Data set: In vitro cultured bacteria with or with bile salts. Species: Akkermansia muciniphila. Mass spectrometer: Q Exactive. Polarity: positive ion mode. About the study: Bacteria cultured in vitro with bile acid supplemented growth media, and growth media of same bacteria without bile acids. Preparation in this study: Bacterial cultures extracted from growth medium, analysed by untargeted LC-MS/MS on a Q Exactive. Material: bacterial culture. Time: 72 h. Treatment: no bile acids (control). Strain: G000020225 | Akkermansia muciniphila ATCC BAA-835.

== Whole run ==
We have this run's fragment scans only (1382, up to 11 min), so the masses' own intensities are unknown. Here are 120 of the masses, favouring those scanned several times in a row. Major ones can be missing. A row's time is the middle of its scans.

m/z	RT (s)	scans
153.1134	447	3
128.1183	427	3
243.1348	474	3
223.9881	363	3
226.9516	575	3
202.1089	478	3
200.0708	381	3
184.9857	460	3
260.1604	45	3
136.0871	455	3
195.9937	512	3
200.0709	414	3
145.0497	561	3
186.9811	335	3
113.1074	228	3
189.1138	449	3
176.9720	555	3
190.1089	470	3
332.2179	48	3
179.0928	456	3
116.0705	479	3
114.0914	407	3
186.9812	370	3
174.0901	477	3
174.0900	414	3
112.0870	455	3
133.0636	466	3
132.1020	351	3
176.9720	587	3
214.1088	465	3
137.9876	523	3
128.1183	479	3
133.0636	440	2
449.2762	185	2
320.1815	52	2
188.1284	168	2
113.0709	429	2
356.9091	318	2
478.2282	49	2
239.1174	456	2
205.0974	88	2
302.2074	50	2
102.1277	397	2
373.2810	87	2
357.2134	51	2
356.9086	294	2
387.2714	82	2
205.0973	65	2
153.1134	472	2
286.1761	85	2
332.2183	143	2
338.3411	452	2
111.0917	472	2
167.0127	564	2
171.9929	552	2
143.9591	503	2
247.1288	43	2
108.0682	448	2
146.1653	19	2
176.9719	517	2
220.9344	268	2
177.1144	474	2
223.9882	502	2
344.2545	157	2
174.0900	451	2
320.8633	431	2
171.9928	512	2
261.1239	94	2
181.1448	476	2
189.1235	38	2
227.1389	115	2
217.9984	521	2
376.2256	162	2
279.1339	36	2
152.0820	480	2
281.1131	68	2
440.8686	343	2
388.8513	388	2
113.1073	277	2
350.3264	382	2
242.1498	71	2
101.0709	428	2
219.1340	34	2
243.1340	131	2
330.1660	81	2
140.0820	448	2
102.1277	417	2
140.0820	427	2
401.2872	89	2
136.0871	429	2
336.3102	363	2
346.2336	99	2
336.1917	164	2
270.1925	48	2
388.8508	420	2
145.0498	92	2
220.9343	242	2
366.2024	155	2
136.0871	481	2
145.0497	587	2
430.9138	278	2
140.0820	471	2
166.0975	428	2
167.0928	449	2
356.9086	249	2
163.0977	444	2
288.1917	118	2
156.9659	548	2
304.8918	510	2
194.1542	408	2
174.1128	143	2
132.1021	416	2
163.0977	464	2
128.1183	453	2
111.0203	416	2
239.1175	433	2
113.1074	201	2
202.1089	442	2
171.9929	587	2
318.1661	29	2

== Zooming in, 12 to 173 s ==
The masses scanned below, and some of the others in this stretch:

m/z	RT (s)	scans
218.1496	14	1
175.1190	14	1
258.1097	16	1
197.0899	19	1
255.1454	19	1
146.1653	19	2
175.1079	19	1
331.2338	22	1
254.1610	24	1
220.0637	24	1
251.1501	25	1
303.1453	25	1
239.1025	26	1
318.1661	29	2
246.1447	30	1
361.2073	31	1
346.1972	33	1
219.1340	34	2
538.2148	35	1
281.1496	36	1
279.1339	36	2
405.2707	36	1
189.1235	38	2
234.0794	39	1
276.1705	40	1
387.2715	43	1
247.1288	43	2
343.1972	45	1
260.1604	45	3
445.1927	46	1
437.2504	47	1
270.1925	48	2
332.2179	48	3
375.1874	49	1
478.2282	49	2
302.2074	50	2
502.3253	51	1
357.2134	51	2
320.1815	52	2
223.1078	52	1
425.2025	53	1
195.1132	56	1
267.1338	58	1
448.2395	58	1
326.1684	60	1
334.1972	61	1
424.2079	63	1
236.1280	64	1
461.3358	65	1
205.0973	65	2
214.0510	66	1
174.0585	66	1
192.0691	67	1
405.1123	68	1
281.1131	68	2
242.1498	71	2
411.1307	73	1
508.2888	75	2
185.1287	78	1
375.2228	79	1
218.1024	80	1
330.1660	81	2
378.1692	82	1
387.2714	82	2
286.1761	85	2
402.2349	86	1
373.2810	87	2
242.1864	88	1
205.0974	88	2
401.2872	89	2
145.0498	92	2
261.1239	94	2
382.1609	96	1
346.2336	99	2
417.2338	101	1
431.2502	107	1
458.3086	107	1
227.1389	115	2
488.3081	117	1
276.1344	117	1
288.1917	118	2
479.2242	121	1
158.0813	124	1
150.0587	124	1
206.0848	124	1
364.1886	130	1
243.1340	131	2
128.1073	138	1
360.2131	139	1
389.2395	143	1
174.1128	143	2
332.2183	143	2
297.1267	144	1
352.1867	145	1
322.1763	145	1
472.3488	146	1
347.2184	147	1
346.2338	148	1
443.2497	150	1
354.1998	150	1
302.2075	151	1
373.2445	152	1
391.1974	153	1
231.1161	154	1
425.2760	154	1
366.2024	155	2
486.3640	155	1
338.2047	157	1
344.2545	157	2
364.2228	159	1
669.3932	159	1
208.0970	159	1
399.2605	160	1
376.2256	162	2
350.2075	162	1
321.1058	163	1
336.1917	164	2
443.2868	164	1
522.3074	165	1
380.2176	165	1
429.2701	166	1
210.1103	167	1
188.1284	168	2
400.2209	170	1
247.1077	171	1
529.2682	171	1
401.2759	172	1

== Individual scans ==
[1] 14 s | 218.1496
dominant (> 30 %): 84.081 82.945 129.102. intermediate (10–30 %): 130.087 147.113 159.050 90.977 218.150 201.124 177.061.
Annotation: The ion is C9H20N3O3+. (p = 0.99).
Peak assignments: m/z 84.081 C5H10N+ | m/z 129.102 C6H13N2O+ | m/z 130.087 C6H12NO2+ | m/z 147.113 C6H15N2O2+ | m/z 201.124 C9H17N2O3+ | m/z 218.150 C9H20N3O3+ precursor

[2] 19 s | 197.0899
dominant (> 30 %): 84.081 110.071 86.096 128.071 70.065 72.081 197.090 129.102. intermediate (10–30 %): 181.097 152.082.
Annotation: Fragments with one fitting formula: 152.082 C7H10N3O+, 129.102 C6H13N2O+, 128.071 C6H10NO2+, 86.096 C5H12N+, 84.081 C5H10N+, 72.081 C4H10N+, 70.065 C4H8N+. Often a marker: 86.096 (leucine or isoleucine immonium), 84.081 (lysine or pipecolate immonium), 70.065 (proline immonium); isomers are possible.

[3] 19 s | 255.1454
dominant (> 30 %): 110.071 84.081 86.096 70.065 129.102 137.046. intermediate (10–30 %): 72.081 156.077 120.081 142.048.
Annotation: Likely formula C11H18N4O3 ([M+H]+, ion C11H19N4O3+). (p = 0.99).
Peak assignments: m/z 70.065 C4H8N+ | m/z 72.081 C4H10N+ | m/z 84.081 C5H10N+ | m/z 86.096 C5H12N+ | m/z 110.071 C5H8N3+ | m/z 120.081 C8H10N+ | m/z 129.102 C6H13N2O+ | m/z 137.046 C5H5N4O+ | m/z 156.077 C6H10N3O2+

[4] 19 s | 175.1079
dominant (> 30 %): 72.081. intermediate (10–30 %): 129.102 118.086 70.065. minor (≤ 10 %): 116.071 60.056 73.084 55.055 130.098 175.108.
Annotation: Gly-Val, C7H14N2O3, [M+H]+, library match (level 2). SMILES CC(C)C(NC(=O)CN)C(=O)O.
Peak assignments: m/z 55.055 C4H7+ | m/z 70.065 C4H8N+ | m/z 72.081 C4H10N+ valine immonium | m/z 116.071 C5H10NO2+ (piece *NC(C(=O)O)C(C)C) | m/z 118.086 C5H12NO2+ (piece *NC(C(=O)O)C(C)C) | m/z 129.102 C6H13N2O+ | m/z 175.108 C7H15N2O3+ precursor

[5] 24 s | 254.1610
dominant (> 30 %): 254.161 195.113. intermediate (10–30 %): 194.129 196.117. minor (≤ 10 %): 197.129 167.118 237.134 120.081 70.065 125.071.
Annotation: The ion is C11H20N5O2+. (p = 1.00). Likely class: Carboxylic acids and derivatives.
Peak assignments: m/z 167.118 C9H15N2O+ | m/z 194.129 C10H16N3O+ | m/z 195.113 C10H15N2O2+ | m/z 197.129 C10H17N2O2+ | m/z 237.134 C11H17N4O2+ | m/z 254.161 C11H20N5O2+ precursor

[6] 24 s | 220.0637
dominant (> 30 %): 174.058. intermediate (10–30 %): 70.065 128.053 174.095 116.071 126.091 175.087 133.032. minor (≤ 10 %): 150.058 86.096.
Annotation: Likely formula C8H13NO4S ([M+H]+, ion C8H14NO4S+). (p = 0.89).
Peak assignments: m/z 70.065 C4H8N+ | m/z 86.096 C5H12N+ | m/z 116.071 C5H10NO2+ | m/z 126.091 C7H12NO+ | m/z 128.053 C6H10NS+ | m/z 133.032 C5H9O2S+ | m/z 150.058 C5H12NO2S+ | m/z 174.058 C7H12NO2S+

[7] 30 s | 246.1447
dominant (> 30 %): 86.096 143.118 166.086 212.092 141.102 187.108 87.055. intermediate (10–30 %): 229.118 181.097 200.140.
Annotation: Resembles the [M+H]+ spectrum of aspartylleucine (CC(C)CC(NC(=O)C(N)CC(=O)O)C(=O)O, m/z 247.1288); the precursor differs by +HN -O. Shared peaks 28, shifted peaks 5. Ion C10H20N3O4+, neutral C10H19N3O4. Reads as O replaced by NH (such as acid to amide). Treat the relationship as a lead only.
Peak assignments: m/z 86.096 C5H12N+ | m/z 87.055 C3H7N2O+ | m/z 141.102 C7H13N2O+ | m/z 143.118 C7H15N2O+ | m/z 166.086 C9H12NO2+ | m/z 187.108 C8H15N2O3+ | m/z 200.140 C9H18N3O2+ | m/z 229.118 C10H17N2O4+

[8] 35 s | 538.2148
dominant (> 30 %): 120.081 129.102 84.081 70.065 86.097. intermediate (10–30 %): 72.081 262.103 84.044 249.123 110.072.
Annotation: Likely formula C23H31N5O10 ([M+H]+, ion C23H32N5O10+). (p = 0.91). Likely class: Polypeptides.
Chance of each structure for C23H31N5O10 [M+H]+: NC(=O)CC(NC(=O)C(CCC(=O)O)NC(=O)C(N)Cc1ccccc1)C(=O)NC(CCC(=O)O)C(=O)O (in silico), p=0.22 | other, p=0.78
Peak assignments: m/z 70.065 C4H8N+ | m/z 72.081 C4H10N+ | m/z 84.044 C4H6NO+ | m/z 84.081 C5H10N+ | m/z 86.097 C5H12N+ | m/z 110.072 C5H8N3+ | m/z 120.081 C8H10N+ | m/z 129.102 C6H13N2O+ | m/z 249.123 C13H17N2O3+ | m/z 262.103 C9H16N3O6+

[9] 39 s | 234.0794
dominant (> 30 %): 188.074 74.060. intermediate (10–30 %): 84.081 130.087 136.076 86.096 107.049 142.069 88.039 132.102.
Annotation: Likely formula C9H15NO4S ([M+H]+, ion C9H16NO4S+). (p = 0.98). Likely class: Carboxylic acids and derivatives.
Peak assignments: m/z 74.060 C3H8NO+ | m/z 84.081 C5H10N+ | m/z 86.096 C5H12N+ | m/z 88.039 C3H6NO2+ | m/z 107.049 C7H7O+ | m/z 130.087 C6H12NO2+ | m/z 132.102 C6H14NO2+ | m/z 136.076 C8H10NO+ | m/z 142.069 C7H12NS+ | m/z 188.074 C8H14NO2S+

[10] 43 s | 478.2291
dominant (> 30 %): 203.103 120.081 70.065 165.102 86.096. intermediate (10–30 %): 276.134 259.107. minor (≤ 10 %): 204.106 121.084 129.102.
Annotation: Likely formula C22H31N5O7 ([M+H]+, ion C22H32N5O7+). (p = 0.96). Likely class: Polypeptides.
Chance of each structure for C22H31N5O7 [M+H]+: NC(=O)CCC(NC(=O)C(N)Cc1ccccc1)C(=O)N1CCCC1C(=O)NC(CO)C(=O)O (in silico), p=0.21 | other, p=0.79
Peak assignments: m/z 70.065 C4H8N+ | m/z 86.096 C5H12N+ | m/z 120.081 C8H10N+ | m/z 129.102 C6H13N2O+ | m/z 165.102 C9H13N2O+ | m/z 203.103 C8H15N2O4+ | m/z 259.107 C14H15N2O3+ | m/z 276.134 C14H18N3O3+

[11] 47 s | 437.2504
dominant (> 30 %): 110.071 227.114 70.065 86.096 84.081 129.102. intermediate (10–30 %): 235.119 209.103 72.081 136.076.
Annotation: Likely formula C20H32N6O5 ([M+H]+, ion C20H33N6O5+). (p = 0.99).
Chance of each structure for C20H32N6O5 [M+H]+: CC(C)CC(N)C(=O)N1CCCC1C(=O)NC(Cc1cnc[nH]1)C(=O)NC(C)C(=O)O (in silico), p=0.07 | CCC(C)C(N)C(=O)N1CCCC1C(=O)NC(Cc1cnc[nH]1)C(=O)NC(C)C(=O)O (in silico), p=0.06 | other, p=0.87
Peak assignments: m/z 70.065 C4H8N+ | m/z 72.081 C4H10N+ | m/z 84.081 C5H10N+ | m/z 86.096 C5H12N+ | m/z 110.071 C5H8N3+ | m/z 129.102 C6H13N2O+ | m/z 136.076 C8H10NO+ | m/z 209.103 C9H13N4O2+ | m/z 227.114 C9H15N4O3+ | m/z 235.119 C11H15N4O2+

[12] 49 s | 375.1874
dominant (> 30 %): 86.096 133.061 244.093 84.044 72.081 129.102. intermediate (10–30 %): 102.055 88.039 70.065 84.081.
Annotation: Likely formula C15H26N4O7 ([M+H]+, ion C15H27N4O7+). (p = 0.96).
Peak assignments: m/z 70.065 C4H8N+ | m/z 72.081 C4H10N+ | m/z 84.044 C4H6NO+ | m/z 84.081 C5H10N+ | m/z 86.096 C5H12N+ | m/z 88.039 C3H6NO2+ | m/z 102.055 C4H8NO2+ | m/z 129.102 C6H13N2O+ | m/z 133.061 C4H9N2O3+ | m/z 244.093 C9H14N3O5+

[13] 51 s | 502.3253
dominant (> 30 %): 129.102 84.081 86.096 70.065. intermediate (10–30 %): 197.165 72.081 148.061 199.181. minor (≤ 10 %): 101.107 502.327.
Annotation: Likely formula C23H43N5O7 ([M+H]+, ion C23H44N5O7+). (p = 0.94).
Peak assignments: m/z 70.065 C4H8N+ | m/z 72.081 C4H10N+ | m/z 84.081 C5H10N+ | m/z 86.096 C5H12N+ | m/z 101.107 C5H13N2+ | m/z 129.102 C6H13N2O+ | m/z 148.061 C5H10NO4+ | m/z 197.165 C11H21N2O+ | m/z 199.181 C11H23N2O+ | m/z 502.327 C23H44N5O7+ precursor

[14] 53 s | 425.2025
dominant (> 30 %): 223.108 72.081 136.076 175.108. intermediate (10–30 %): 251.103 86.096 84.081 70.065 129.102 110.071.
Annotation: Likely formula C19H28N4O7 ([M+H]+, ion C19H29N4O7+). (p = 0.98).
Chance of each structure for C19H28N4O7 [M+H]+: CC(C)C(NC(=O)C(Cc1ccc(O)cc1)NC(=O)C(N)CO)C(=O)NCC(=O)O (in silico), p=0.20 | other, p=0.80
Peak assignments: m/z 70.065 C4H8N+ | m/z 72.081 C4H10N+ | m/z 84.081 C5H10N+ | m/z 86.096 C5H12N+ | m/z 110.071 C5H8N3+ | m/z 129.102 C6H13N2O+ | m/z 136.076 C8H10NO+ | m/z 175.108 C7H15N2O3+ | m/z 223.108 C11H15N2O3+ | m/z 251.103 C12H15N2O4+

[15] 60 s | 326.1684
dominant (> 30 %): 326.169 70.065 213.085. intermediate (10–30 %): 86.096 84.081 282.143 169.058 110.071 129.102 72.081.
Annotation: Likely formula C13H25N3O5 ([M+Na]+, ion C13H25N3NaO5+). (p = 0.94).
Peak assignments: m/z 70.065 C4H8N+ | m/z 72.081 C4H10N+ | m/z 84.081 C5H10N+ | m/z 86.096 C5H12N+ | m/z 110.071 C5H8N3+ | m/z 129.102 C6H13N2O+ | m/z 169.058 C5H10N2NaO3+ | m/z 213.085 C7H14N2NaO4+ | m/z 282.143 C11H21N3NaO4+ | m/z 326.169 C13H25N3NaO5+ precursor

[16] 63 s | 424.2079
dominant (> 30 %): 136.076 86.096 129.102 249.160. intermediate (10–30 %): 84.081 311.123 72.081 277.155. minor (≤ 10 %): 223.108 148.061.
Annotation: Likely formula C20H29N3O7 ([M+H]+, ion C20H30N3O7+). (p = 1.00). Likely class: Polypeptides.
Chance of each structure for C20H29N3O7 [M+H]+: Ile-Tyr-Glu, CCC(C)C(N)C(=O)NC(Cc1ccc(O)cc1)C(=O)NC(CCC(=O)O)C(=O)O, p=0.43 | Leu-Tyr-Glu, CC(C)CC(N)C(=O)NC(Cc1ccc(O)cc1)C(=O)NC(CCC(=O)O)C(=O)O, p=0.07 | other, p=0.50
Peak assignments: m/z 72.081 C4H10N+ | m/z 84.081 C5H10N+ | m/z 86.096 C5H12N+ | m/z 129.102 C6H13N2O+ | m/z 136.076 C8H10NO+ | m/z 148.061 C5H10NO4+ | m/z 223.108 C11H15N2O3+ | m/z 249.160 C14H21N2O2+ | m/z 277.155 C15H21N2O3+ | m/z 311.123 C14H19N2O6+

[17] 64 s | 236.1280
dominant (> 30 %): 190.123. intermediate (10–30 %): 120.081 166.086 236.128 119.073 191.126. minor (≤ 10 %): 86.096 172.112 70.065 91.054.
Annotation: Likely formula C13H17NO3 ([M+H]+, ion C13H18NO3+). (p = 0.97). Likely class: Carboxylic acids and derivatives.
Chance of each structure for C13H17NO3 [M+H]+: 2-(2-methylpropanoylamino)-3-phenylpropanoic acid, CC(C)C(=O)NC(Cc1ccccc1)C(=O)O, p=0.08 | CC(=O)C(C)NC(Cc1ccccc1)C(=O)O (in silico), p=0.06 | Phe-C4:0, CCCC(=O)NC(Cc1ccccc1)C(=O)O, p=0.05 | other, p=0.81
Peak assignments: m/z 70.065 C4H8N+ | m/z 86.096 C5H12N+ | m/z 119.073 C8H9N+• | m/z 120.081 C8H10N+ | m/z 166.086 C9H12NO2+ | m/z 172.112 C12H14N+ | m/z 190.123 C12H16NO+ | m/z 236.128 C13H18NO3+ precursor

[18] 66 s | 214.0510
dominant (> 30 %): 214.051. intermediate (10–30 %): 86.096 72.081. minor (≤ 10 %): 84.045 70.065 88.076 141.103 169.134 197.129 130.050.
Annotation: Likely N-acetyl-dl-methionine, CSCCC(NC(C)=O)C(=O)O (C7H13NO3S, [M+Na]+). (p = 0.85). Likely class: Carboxylic acids and derivatives. This ion alone may not settle the call.
Peak assignments: m/z 70.065 C4H8N+ | m/z 72.081 C4H10N+ | m/z 84.045 C4H6NO+ | m/z 86.096 C5H12N+ | m/z 88.076 C4H10NO+ | m/z 130.050 C5H8NO3+ (piece *CC(NC(C)=O)C(=O)O) | m/z 214.051 C7H13NNaO3S+ precursor

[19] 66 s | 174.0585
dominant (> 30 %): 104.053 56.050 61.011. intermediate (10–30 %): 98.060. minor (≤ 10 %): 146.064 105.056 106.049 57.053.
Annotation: [M+H-H2O]+ of N-acetyl-dl-methionine (C7H13NO3S); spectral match. CSCCC(N=C(C)O)C(=O)O.
Peak assignments: m/z 56.050 C3H6N+ | m/z 61.011 C2H5S+ | m/z 98.060 C5H8NO+ | m/z 104.053 C4H10NS+ | m/z 146.064 C6H12NOS+

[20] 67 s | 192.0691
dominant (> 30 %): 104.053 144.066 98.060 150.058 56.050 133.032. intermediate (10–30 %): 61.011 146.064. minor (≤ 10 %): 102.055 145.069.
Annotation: Elutes with scan 18, and the two masses fit one molecule, C7H13NO3S, as [M+Na]+ there and [M+H]+ here. [M+H]+, C7H13NO3S, CSCCC(N=C(C)O)C(=O)O, N-acetyl-dl-methionine [level 2] The isomer CCCC(=O)NC(CS)C(=O)O fits about as well. (Organic acids and derivatives > Carboxylic acids and derivatives).
Peak assignments: m/z 56.050 C3H6N+ | m/z 61.011 C2H5S+ | m/z 98.060 C5H8NO+ | m/z 102.055 C4H8NO2+ | m/z 104.053 C4H10NS+ | m/z 133.032 C5H9O2S+ | m/z 144.066 C6H10NO3+ | m/z 146.064 C6H12NOS+ | m/z 150.058 C5H12NO2S+

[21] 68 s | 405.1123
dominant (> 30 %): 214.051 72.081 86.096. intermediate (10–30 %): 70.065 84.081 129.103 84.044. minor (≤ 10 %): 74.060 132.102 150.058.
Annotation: Comes out with scan 18, and the two masses fit one molecule, C7H13NO3S, as [M+Na]+ there and [2M+Na]+ here. Likely N-acetyl-dl-methionine, CSCCC(NC(C)=O)C(=O)O (C7H13NO3S, [2M+Na]+). This ion alone may not settle the call. (p = 0.83).
Peak assignments: m/z 70.065 C4H8N+ | m/z 72.081 C4H10N+ | m/z 74.060 C3H8NO+ | m/z 84.044 C4H6NO+ | m/z 84.081 C5H10N+ | m/z 86.096 C5H12N+ | m/z 129.103 C6H13N2O+ | m/z 132.102 C6H14NO2+ | m/z 150.058 C5H12NO2S+ (piece *NC(CCSC)C(=O)O)

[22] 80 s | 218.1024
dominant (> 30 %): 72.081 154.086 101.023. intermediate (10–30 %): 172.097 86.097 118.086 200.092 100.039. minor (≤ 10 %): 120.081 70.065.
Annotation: Likely 2-(3-carboxypropanoylamino)-3-methylbutanoic acid, CC(C)C(NC(=O)CCC(=O)O)C(=O)O (C9H15NO5, [M+H]+). (p = 0.70). Likely class: Carboxylic acids and derivatives.
Chance of each structure for C9H15NO5 [M+H]+: 2-(3-carboxypropanoylamino)-3-methylbutanoic acid, CC(C)C(NC(=O)CCC(=O)O)C(=O)O, p=0.70 | other, p=0.30
Peak assignments: m/z 70.065 C4H8N+ | m/z 72.081 C4H10N+ valine immonium | m/z 86.097 C5H12N+ | m/z 100.039 C4H6NO2+ | m/z 101.023 C4H5O3+ (piece *C(=O)CCC(=O)O) | m/z 118.086 C5H12NO2+ (piece *NC(C(=O)O)C(C)C) | m/z 120.081 C8H10N+ | m/z 154.086 C8H12NO2+ | m/z 172.097 C8H14NO3+ | m/z 200.092 C9H14NO4+

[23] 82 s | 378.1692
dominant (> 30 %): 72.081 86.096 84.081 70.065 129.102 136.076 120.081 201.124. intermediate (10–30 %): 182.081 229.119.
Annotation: Likely formula C15H27N3O6S ([M+H]+, ion C15H28N3O6S+). (p = 0.95).
Chance of each structure for C15H27N3O6S [M+H]+: Val-Glu-Met, CSCCC(NC(=O)C(CCC(=O)O)NC(=O)C(N)C(C)C)C(=O)O, p=0.50 | other, p=0.50
Peak assignments: m/z 70.065 C4H8N+ | m/z 72.081 C4H10N+ | m/z 84.081 C5H10N+ | m/z 86.096 C5H12N+ | m/z 120.081 C8H10N+ | m/z 129.102 C6H13N2O+ | m/z 136.076 C8H10NO+ | m/z 182.081 C9H12NO3+ | m/z 201.124 C9H17N2O3+ | m/z 229.119 C10H17N2O4+

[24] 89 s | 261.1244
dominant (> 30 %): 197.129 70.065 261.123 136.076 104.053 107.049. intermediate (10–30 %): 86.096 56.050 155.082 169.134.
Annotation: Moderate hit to cyclo(tyrosyl-prolyl), O=C1C(Cc2ccc(O)cc2)N=C(O)C2CCCN12; C14H16N2O3 as [M+H]+. The formula is firmer than the structure.
Peak assignments: m/z 70.065 C4H8N+ | m/z 107.049 C7H7O+ | m/z 136.076 C8H10NO+ | m/z 155.082 C7H11N2O2+ | m/z 261.123 C14H17N2O3+ precursor

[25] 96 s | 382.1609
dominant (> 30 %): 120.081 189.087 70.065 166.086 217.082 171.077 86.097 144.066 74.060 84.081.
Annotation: Likely formula C17H23N3O7 ([M+H]+, ion C17H24N3O7+). (p = 0.95).
Chance of each structure for C17H23N3O7 [M+H]+: Asp-Thr-Phe, CC(O)C(NC(=O)C(N)CC(=O)O)C(=O)NC(Cc1ccccc1)C(=O)O, p=0.09 | Ser-Glu-Phe, NC(CO)C(=O)NC(CCC(=O)O)C(=O)NC(Cc1ccccc1)C(=O)O, p=0.07 | Glu-Ser-Phe, NC(CCC(=O)O)C(=O)NC(CO)C(=O)NC(Cc1ccccc1)C(=O)O, p=0.04 | other, p=0.80
Peak assignments: m/z 70.065 C4H8N+ | m/z 74.060 C3H8NO+ | m/z 84.081 C5H10N+ | m/z 86.097 C5H12N+ | m/z 120.081 C8H10N+ | m/z 144.066 C6H10NO3+ | m/z 166.086 C9H12NO2+ | m/z 171.077 C7H11N2O3+ | m/z 189.087 C7H13N2O4+ | m/z 217.082 C8H13N2O5+

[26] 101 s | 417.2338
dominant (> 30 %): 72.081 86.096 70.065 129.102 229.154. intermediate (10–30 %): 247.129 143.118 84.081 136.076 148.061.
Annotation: Likely formula C18H32N4O7 ([M+H]+, ion C18H33N4O7+). (p = 0.95).
Peak assignments: m/z 70.065 C4H8N+ | m/z 72.081 C4H10N+ | m/z 84.081 C5H10N+ | m/z 86.096 C5H12N+ | m/z 129.102 C6H13N2O+ | m/z 136.076 C8H10NO+ | m/z 143.118 C7H15N2O+ | m/z 148.061 C5H10NO4+ | m/z 229.154 C11H21N2O3+ | m/z 247.129 C10H19N2O5+

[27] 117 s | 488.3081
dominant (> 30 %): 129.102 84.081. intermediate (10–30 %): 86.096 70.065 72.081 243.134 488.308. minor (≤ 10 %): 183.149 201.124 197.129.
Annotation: The ion is C22H42N5O7+. (p = 0.98).
Peak assignments: m/z 70.065 C4H8N+ | m/z 72.081 C4H10N+ | m/z 84.081 C5H10N+ | m/z 86.096 C5H12N+ | m/z 129.102 C6H13N2O+ | m/z 183.149 C10H19N2O+ | m/z 197.129 C10H17N2O2+ | m/z 201.124 C9H17N2O3+ | m/z 243.134 C11H19N2O4+ | m/z 488.308 C22H42N5O7+ precursor

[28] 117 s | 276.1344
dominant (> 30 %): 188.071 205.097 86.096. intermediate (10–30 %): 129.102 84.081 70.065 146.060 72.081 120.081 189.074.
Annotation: The ion is C14H18N3O3+. (p = 1.00).
Peak assignments: m/z 70.065 C4H8N+ | m/z 72.081 C4H10N+ | m/z 84.081 C5H10N+ | m/z 86.096 C5H12N+ | m/z 120.081 C8H10N+ | m/z 129.102 C6H13N2O+ | m/z 146.060 C9H8NO+ | m/z 188.071 C11H10NO2+ | m/z 205.097 C11H13N2O2+

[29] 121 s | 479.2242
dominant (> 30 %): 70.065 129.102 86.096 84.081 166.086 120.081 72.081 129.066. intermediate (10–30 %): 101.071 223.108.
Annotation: Fragments with one fitting formula: 129.102 C6H13N2O+, 129.066 C5H9N2O2+, 120.081 C8H10N+, 101.071 C4H9N2O+, 86.096 C5H12N+, 84.081 C5H10N+, 72.081 C4H10N+, 70.065 C4H8N+. Often a marker: 120.081 (phenylalanine immonium), 86.096 (leucine or isoleucine immonium), 84.081 (lysine or pipecolate immonium); isomers are possible. Formula candidates: C21H31N6O7+ 0.10.

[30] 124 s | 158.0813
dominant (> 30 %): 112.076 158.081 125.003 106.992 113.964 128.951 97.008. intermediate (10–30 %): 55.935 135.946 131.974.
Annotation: The ion is C7H12NO3+. Possibly formed in the source. Some main peaks are unassigned, so the spectrum may be mixed.

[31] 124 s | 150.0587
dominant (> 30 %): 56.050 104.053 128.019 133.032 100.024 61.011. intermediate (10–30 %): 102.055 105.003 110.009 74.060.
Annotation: The ion is C5H12NO2S+. (p = 1.00). Likely class: Carboxylic acids and derivatives. Possibly formed in the source.
Peak assignments: m/z 56.050 C3H6N+ | m/z 61.011 C2H5S+ | m/z 74.060 C3H8NO+ | m/z 102.055 C4H8NO2+ | m/z 104.053 C4H10NS+ | m/z 133.032 C5H9O2S+

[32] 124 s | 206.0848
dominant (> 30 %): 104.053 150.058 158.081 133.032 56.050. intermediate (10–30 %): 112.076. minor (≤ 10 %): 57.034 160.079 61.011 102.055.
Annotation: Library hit: CCC(=O)NC(CCSC)C(=O)O; C8H15NO3S; [M+H]+.
Peak assignments: m/z 56.050 C3H6N+ | m/z 57.034 C3H5O+ | m/z 61.011 C2H5S+ | m/z 102.055 C4H8NO2+ | m/z 104.053 C4H10NS+ | m/z 112.076 C6H10NO+ | m/z 133.032 C5H9O2S+ (piece *C(CCSC)C(=O)O) | m/z 150.058 C5H12NO2S+ (piece *NC(CCSC)C(=O)O) | m/z 158.081 C7H12NO3+ | m/z 160.079 C7H14NOS+

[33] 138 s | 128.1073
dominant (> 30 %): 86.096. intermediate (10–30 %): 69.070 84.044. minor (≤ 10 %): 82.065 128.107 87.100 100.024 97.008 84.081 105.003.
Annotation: The ion is C7H14NO+. (p = 0.99).
Chance of each structure for C7H13NO [M+H]+: N-pent-4-enylacetamide, C=CCCCNC(C)=O, p=0.15 | N-[(E)-pent-2-en-2-yl]acetamide, CCC=C(C)NC(C)=O, p=0.03 | other, p=0.82
Peak assignments: m/z 69.070 C5H9+ | m/z 82.065 C5H8N+ | m/z 84.044 C4H6NO+ | m/z 86.096 C5H12N+ | m/z 128.107 C7H14NO+ precursor

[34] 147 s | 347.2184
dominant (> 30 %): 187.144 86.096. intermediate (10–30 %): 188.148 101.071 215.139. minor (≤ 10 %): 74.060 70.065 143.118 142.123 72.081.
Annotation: Fragments with one fitting formula: 143.118 C7H15N2O+, 142.123 C8H16NO+, 101.071 C4H9N2O+, 86.096 C5H12N+, 74.060 C3H8NO+, 70.065 C4H8N+. Often a marker: 86.096 (leucine or isoleucine immonium); isomers are possible. Formula candidates: C16H31N2O6+ 0.13.

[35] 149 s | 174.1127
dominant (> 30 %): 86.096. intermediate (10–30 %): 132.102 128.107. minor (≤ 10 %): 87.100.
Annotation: [M+H]+, C8H15NO3, CC(=O)NC(CC(C)C)C(=O)O, N-acetyl-l-leucine [level 2] The spectrum does not separate it from N-Acetyl-D-allo-isoleucine (CCC(C)C(NC(C)=O)C(=O)O).
Peak assignments: m/z 86.096 C5H12N+ | m/z 128.107 C7H14NO+ | m/z 132.102 C6H14NO2+

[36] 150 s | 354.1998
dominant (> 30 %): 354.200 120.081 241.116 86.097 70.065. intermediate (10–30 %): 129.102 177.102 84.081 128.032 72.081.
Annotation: Likely formula C15H29N3O5 ([M+Na]+, ion C15H29N3NaO5+). (p = 0.91).
Peak assignments: m/z 70.065 C4H8N+ | m/z 72.081 C4H10N+ | m/z 84.081 C5H10N+ | m/z 86.097 C5H12N+ | m/z 120.081 C8H10N+ | m/z 128.032 C3H7NNaO3+ | m/z 129.102 C6H13N2O+ | m/z 177.102 C10H13N2O+ | m/z 241.116 C9H18N2NaO4+ | m/z 354.200 C15H29N3NaO5+ precursor

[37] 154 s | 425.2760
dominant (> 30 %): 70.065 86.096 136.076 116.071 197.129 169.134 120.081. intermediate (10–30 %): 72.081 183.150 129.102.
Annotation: Likely formula C21H36N4O5 ([M+H]+, ion C21H37N4O5+). (p = 0.97). Likely class: Polypeptides.
Chance of each structure for C21H36N4O5 [M+H]+: CCC(C)C(NC(=O)C1CCCN1C(=O)C(N)C(C)C)C(=O)N1CCCC1C(=O)O (in silico), p=0.12 | other, p=0.88
Peak assignments: m/z 70.065 C4H8N+ | m/z 72.081 C4H10N+ | m/z 86.096 C5H12N+ | m/z 116.071 C5H10NO2+ | m/z 120.081 C8H10N+ | m/z 129.102 C6H13N2O+ | m/z 136.076 C8H10NO+ | m/z 169.134 C9H17N2O+ | m/z 183.150 C10H19N2O+ | m/z 197.129 C10H17N2O2+

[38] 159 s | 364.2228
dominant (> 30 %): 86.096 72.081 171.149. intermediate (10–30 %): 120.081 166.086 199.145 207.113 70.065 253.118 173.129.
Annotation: Likely formula C19H29N3O4 ([M+H]+, ion C19H30N3O4+). (p = 0.98).
Chance of each structure for C19H29N3O4 [M+H]+: Val-Val-Phe, CC(C)C(N)C(=O)NC(C(=O)NC(Cc1ccccc1)C(=O)O)C(C)C, p=0.10 | other, p=0.90
Peak assignments: m/z 70.065 C4H8N+ | m/z 72.081 C4H10N+ | m/z 86.096 C5H12N+ | m/z 120.081 C8H10N+ | m/z 166.086 C9H12NO2+ | m/z 171.149 C9H19N2O+ | m/z 173.129 C8H17N2O2+ | m/z 199.145 C10H19N2O2+ | m/z 207.113 C11H15N2O2+ | m/z 253.118 C12H17N2O4+

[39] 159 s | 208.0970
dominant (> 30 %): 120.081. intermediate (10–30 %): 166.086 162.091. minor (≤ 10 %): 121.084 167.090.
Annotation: C11H13NO3, seen as [M+H]+; assigned to N-acetylphenylalanine, CC(=O)NC(Cc1ccccc1)C(=O)O. (p = 0.91).
Chance of each structure for C11H13NO3 [M+H]+: N-acetylphenylalanine, CC(=O)NC(Cc1ccccc1)C(=O)O, p=0.91 | other, p=0.09
Peak assignments: m/z 120.081 C8H10N+ phenylalanine immonium | m/z 162.091 C10H12NO+ | m/z 166.086 C9H12NO2+

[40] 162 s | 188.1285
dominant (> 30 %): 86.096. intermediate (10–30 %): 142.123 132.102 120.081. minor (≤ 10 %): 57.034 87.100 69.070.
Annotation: Likely formula C9H17NO3 ([M+H]+, ion C9H18NO3+). (p = 0.98). Likely class: Carboxylic acids and derivatives.
Chance of each structure for C9H17NO3 [M+H]+: 4-methyl-2-(propanoylamino)pentanoic acid, CCC(=O)NC(CC(C)C)C(=O)O, p=0.21 | other, p=0.79
Peak assignments: m/z 57.034 C3H5O+ | m/z 86.096 C5H12N+ | m/z 120.081 C8H10N+ | m/z 132.102 C6H14NO2+ | m/z 142.123 C8H16NO+

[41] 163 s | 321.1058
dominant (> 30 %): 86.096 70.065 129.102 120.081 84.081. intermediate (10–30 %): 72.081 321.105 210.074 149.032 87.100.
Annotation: Fragments with one fitting formula: 129.102 C6H13N2O+, 120.081 C8H10N+, 86.096 C5H12N+, 84.081 C5H10N+, 72.081 C4H10N+, 70.065 C4H8N+. Often a marker: 120.081 (phenylalanine immonium), 86.096 (leucine or isoleucine immonium), 84.081 (lysine or pipecolate immonium); isomers are possible.

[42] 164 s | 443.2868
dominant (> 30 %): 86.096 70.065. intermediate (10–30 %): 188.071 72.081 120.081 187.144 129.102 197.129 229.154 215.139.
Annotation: Likely formula C21H38N4O6 ([M+H]+, ion C21H39N4O6+). (p = 0.98).
Peak assignments: m/z 70.065 C4H8N+ | m/z 72.081 C4H10N+ | m/z 86.096 C5H12N+ | m/z 120.081 C8H10N+ | m/z 129.102 C6H13N2O+ | m/z 187.144 C9H19N2O2+ | m/z 188.071 C11H10NO2+ | m/z 197.129 C10H17N2O2+ | m/z 215.139 C10H19N2O3+ | m/z 229.154 C11H21N2O3+

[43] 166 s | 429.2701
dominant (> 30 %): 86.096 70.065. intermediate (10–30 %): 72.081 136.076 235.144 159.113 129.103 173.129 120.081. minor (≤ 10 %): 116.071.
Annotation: Likely formula C20H36N4O6 ([M+H]+, ion C20H37N4O6+). (p = 0.98).
Peak assignments: m/z 70.065 C4H8N+ | m/z 72.081 C4H10N+ | m/z 86.096 C5H12N+ | m/z 116.071 C5H10NO2+ | m/z 120.081 C8H10N+ | m/z 129.103 C6H13N2O+ | m/z 136.076 C8H10NO+ | m/z 159.113 C7H15N2O2+ | m/z 173.129 C8H17N2O2+ | m/z 235.144 C13H19N2O2+

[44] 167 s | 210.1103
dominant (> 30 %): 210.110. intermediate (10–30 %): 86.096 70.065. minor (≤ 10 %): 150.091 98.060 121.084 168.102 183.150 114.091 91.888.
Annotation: Appears at about the same time as scan 40, and the two masses fit one molecule, C9H17NO3, as [M+H]+ there and [M+Na]+ here. The ion is then C9H17NNaO3+.
Peak assignments: m/z 70.065 C4H8N+ | m/z 86.096 C5H12N+ | m/z 98.060 C5H8NO+ | m/z 114.091 C6H12NO+ | m/z 150.091 C9H12NO+ | m/z 168.102 C9H14NO2+ | m/z 210.110 C9H17NNaO3+ precursor

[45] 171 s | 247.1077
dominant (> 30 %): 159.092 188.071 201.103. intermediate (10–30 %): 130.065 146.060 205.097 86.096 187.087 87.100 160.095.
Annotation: C13H14N2O3, seen as [M+H]+. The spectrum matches N-Acetyltryptophan, c1cccc2c(CC(NC(C)=O)C(=O)O)c[nH]c12 (MSI level 2). Class: Organic acids and derivatives / Carboxylic acids and derivatives.
Peak assignments: m/z 130.065 C9H8N+ indolylmethyl (quinolinium) | m/z 146.060 C9H8NO+ | m/z 159.092 C10H11N2+ tryptophan immonium | m/z 187.087 C11H11N2O+ | m/z 188.071 C11H10NO2+ (piece *C(Cc1c[nH]c2ccccc12)C(=O)O) | m/z 201.103 C12H13N2O+ | m/z 205.097 C11H13N2O2+

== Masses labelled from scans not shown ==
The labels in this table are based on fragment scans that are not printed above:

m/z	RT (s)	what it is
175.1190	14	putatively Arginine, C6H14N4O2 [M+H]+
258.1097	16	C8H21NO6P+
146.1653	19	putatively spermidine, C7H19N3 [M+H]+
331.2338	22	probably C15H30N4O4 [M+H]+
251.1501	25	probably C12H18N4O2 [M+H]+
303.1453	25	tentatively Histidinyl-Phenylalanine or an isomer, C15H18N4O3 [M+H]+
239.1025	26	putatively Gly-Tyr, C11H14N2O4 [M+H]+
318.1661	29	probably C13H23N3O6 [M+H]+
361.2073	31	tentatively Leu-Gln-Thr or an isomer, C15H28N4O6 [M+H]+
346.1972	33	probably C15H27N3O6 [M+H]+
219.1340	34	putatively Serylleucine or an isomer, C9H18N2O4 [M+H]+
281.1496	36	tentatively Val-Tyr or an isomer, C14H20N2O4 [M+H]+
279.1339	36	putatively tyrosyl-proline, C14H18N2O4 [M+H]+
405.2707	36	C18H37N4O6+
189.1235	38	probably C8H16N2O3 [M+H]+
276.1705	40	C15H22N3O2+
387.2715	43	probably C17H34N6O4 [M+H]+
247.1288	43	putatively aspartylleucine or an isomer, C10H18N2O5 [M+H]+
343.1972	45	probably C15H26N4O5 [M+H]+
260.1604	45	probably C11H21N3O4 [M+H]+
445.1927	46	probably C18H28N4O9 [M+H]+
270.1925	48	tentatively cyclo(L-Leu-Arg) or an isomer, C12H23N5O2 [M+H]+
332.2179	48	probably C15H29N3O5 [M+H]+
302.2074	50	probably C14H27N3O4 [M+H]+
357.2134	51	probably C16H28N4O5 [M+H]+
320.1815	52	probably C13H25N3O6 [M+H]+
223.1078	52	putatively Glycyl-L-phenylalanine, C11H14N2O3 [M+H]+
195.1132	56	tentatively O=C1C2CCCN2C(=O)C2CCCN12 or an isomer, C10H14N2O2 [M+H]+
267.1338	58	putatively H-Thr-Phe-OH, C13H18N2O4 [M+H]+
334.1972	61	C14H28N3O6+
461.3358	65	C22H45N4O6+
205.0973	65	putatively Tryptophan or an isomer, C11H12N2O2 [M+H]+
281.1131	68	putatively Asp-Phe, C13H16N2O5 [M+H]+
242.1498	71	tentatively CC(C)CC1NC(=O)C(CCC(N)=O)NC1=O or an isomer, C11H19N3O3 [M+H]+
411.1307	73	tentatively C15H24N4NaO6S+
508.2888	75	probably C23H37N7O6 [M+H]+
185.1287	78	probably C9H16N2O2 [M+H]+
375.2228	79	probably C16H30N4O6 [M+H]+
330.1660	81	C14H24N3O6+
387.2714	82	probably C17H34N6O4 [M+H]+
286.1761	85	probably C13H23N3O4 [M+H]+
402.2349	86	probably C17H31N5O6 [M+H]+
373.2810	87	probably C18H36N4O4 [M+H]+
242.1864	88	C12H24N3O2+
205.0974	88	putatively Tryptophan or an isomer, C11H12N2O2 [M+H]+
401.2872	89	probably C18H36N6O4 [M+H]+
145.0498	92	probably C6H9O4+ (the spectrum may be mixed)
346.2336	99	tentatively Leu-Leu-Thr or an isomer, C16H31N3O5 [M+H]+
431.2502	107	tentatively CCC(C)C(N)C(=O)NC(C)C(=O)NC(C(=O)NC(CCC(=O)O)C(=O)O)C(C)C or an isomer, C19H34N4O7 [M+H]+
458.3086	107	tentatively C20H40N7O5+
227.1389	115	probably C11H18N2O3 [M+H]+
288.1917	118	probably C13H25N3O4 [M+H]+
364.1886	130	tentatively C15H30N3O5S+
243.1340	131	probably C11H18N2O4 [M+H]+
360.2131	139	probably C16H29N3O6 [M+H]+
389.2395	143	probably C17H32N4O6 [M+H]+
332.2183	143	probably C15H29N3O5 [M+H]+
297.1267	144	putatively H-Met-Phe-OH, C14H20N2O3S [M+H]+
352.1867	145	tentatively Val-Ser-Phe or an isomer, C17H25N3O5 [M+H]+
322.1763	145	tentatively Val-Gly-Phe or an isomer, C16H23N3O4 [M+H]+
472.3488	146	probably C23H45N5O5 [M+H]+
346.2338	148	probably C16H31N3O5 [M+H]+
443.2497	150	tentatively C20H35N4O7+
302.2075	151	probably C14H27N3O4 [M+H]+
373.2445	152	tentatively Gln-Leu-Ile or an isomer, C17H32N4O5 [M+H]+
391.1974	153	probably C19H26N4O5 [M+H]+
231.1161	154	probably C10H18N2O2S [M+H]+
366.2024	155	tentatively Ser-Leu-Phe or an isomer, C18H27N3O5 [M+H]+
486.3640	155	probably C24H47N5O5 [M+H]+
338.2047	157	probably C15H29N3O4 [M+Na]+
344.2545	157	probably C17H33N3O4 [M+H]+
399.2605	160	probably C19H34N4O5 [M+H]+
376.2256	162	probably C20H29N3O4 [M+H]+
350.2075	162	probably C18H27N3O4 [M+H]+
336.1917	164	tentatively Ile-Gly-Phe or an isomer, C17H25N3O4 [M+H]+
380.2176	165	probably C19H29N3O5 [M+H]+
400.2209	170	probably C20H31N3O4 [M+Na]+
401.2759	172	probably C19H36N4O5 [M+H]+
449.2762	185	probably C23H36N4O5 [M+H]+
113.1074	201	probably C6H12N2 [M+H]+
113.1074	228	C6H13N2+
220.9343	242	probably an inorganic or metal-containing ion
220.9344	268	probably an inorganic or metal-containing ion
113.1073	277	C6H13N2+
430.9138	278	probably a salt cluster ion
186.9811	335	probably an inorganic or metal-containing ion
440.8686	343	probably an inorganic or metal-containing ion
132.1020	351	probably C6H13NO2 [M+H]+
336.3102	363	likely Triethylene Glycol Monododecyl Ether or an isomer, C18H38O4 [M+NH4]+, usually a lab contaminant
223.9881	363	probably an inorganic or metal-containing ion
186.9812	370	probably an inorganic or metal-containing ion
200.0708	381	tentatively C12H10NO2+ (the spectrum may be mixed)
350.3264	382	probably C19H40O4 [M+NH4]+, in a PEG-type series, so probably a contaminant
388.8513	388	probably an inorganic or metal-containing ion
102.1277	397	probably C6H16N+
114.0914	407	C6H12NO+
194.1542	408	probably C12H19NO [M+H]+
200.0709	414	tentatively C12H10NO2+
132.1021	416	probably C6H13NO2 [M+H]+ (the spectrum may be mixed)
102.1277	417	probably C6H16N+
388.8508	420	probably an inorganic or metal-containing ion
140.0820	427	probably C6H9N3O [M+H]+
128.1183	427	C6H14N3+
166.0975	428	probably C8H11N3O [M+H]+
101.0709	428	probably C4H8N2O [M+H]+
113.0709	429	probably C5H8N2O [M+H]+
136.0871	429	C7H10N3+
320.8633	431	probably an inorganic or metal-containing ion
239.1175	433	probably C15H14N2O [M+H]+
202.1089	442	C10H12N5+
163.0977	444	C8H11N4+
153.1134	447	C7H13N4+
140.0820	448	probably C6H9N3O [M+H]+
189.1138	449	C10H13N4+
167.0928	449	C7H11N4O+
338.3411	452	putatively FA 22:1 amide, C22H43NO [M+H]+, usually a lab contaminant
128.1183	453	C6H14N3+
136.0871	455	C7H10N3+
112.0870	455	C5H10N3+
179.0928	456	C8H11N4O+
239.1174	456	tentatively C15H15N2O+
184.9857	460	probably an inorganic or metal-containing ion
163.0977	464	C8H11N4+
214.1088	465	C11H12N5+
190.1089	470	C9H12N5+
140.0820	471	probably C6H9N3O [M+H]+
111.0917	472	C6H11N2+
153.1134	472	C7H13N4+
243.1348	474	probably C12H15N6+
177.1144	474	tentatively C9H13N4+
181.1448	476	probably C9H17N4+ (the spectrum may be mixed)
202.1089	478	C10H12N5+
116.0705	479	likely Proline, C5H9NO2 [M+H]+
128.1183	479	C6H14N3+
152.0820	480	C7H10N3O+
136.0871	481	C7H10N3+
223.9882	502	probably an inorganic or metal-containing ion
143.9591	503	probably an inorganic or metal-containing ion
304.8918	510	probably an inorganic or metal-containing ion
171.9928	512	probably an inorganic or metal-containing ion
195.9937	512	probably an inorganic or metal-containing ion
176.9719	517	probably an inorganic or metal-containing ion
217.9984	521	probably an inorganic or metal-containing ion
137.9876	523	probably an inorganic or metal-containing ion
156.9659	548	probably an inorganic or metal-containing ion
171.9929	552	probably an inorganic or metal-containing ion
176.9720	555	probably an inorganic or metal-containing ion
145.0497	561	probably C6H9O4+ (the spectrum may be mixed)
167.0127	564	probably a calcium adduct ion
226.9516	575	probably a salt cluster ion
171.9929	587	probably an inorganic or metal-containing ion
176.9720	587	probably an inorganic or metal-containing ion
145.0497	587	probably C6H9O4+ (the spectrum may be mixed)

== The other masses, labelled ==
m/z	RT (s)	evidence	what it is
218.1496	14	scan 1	C9H20N3O3+
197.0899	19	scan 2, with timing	probably [M+Na]+ of the molecule that gives 175.1079 (putatively Gly-Val)
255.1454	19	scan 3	probably C11H18N4O3 [M+H]+
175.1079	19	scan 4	putatively Gly-Val, C7H14N2O3 [M+H]+
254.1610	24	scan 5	C11H20N5O2+
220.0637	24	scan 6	probably C8H13NO4S [M+H]+
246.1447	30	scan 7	probably C10H19N3O4 [M+H]+
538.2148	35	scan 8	probably C23H31N5O10 [M+H]+
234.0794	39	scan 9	probably C9H15NO4S [M+H]+
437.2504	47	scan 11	probably C20H32N6O5 [M+H]+
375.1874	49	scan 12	probably C15H26N4O7 [M+H]+
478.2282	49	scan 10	probably C22H31N5O7 [M+H]+
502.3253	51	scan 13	probably C23H43N5O7 [M+H]+
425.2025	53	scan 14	probably C19H28N4O7 [M+H]+
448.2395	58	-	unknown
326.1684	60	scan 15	probably C13H25N3O5 [M+Na]+
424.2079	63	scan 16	probably C20H29N3O7 [M+H]+
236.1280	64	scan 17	probably C13H17NO3 [M+H]+
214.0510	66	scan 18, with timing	probably [M+Na]+ of the molecule that gives 192.0691 (putatively N-acetyl-dl-methionine or an isomer)
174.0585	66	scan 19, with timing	probably [M+H-H2O]+ of the molecule that gives 192.0691 (putatively N-acetyl-dl-methionine or an isomer)
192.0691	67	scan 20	putatively N-acetyl-dl-methionine or an isomer, C7H13NO3S [M+H]+
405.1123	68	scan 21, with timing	probably [2M+Na]+ of the molecule that gives 192.0691 (putatively N-acetyl-dl-methionine or an isomer)
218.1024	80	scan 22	likely 2-(3-carboxypropanoylamino)-3-methylbutanoic acid, C9H15NO5 [M+H]+
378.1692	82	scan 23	probably C15H27N3O6S [M+H]+
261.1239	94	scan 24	tentatively cyclo(tyrosyl-prolyl) or an isomer, C14H16N2O3 [M+H]+
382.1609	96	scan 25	probably C17H23N3O7 [M+H]+
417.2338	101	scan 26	probably C18H32N4O7 [M+H]+
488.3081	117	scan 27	C22H42N5O7+
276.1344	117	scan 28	C14H18N3O3+
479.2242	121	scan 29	unknown
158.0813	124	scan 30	probably C7H12NO3+ (the spectrum may be mixed)
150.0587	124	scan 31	C5H12NO2S+
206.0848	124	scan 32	putatively CCC(=O)NC(CCSC)C(=O)O, C8H15NO3S [M+H]+
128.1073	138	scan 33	C7H14NO+
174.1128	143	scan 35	putatively N-acetyl-l-leucine or an isomer, C8H15NO3 [M+H]+
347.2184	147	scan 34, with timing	probably [2M+H]+ of the molecule that gives 174.1128 (putatively N-acetyl-l-leucine or an isomer)
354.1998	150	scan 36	probably C15H29N3O5 [M+Na]+
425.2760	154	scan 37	probably C21H36N4O5 [M+H]+
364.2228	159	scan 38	probably C19H29N3O4 [M+H]+
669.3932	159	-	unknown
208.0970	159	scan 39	N-acetylphenylalanine, C11H13NO3 [M+H]+
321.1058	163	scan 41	unknown
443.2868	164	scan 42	probably C21H38N4O6 [M+H]+
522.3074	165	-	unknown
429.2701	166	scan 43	probably C20H36N4O6 [M+H]+
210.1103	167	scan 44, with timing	probably [M+Na]+ of the molecule that gives 188.1284 (C9H17NO3)
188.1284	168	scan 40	probably C9H17NO3 [M+H]+
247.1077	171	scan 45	putatively N-Acetyltryptophan, C13H14N2O3 [M+H]+
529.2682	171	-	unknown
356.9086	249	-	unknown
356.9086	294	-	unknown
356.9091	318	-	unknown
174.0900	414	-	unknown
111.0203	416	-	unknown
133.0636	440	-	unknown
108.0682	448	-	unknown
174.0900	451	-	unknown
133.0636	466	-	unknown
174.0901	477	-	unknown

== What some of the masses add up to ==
- At 19 s, 2 masses probably come from one molecule, putatively Gly-Val (C7H14N2O3): 175.1079 [M+H]+ and 197.0899 [M+Na]+.
- At 67 s, 4 masses probably come from one molecule, putatively N-acetyl-dl-methionine or an isomer (C7H13NO3S): 192.0691 [M+H]+, 214.0510 [M+Na]+, 174.0585 [M+H-H2O]+ and 405.1123 [2M+Na]+.
- At 143 s, 2 masses probably come from one molecule, putatively N-acetyl-l-leucine or an isomer (C8H15NO3): 174.1128 [M+H]+ and 347.2184 [2M+H]+.
- At 168 s, 2 masses probably come from one molecule, C9H17NO3: 188.1284 [M+H]+ and 210.1103 [M+Na]+.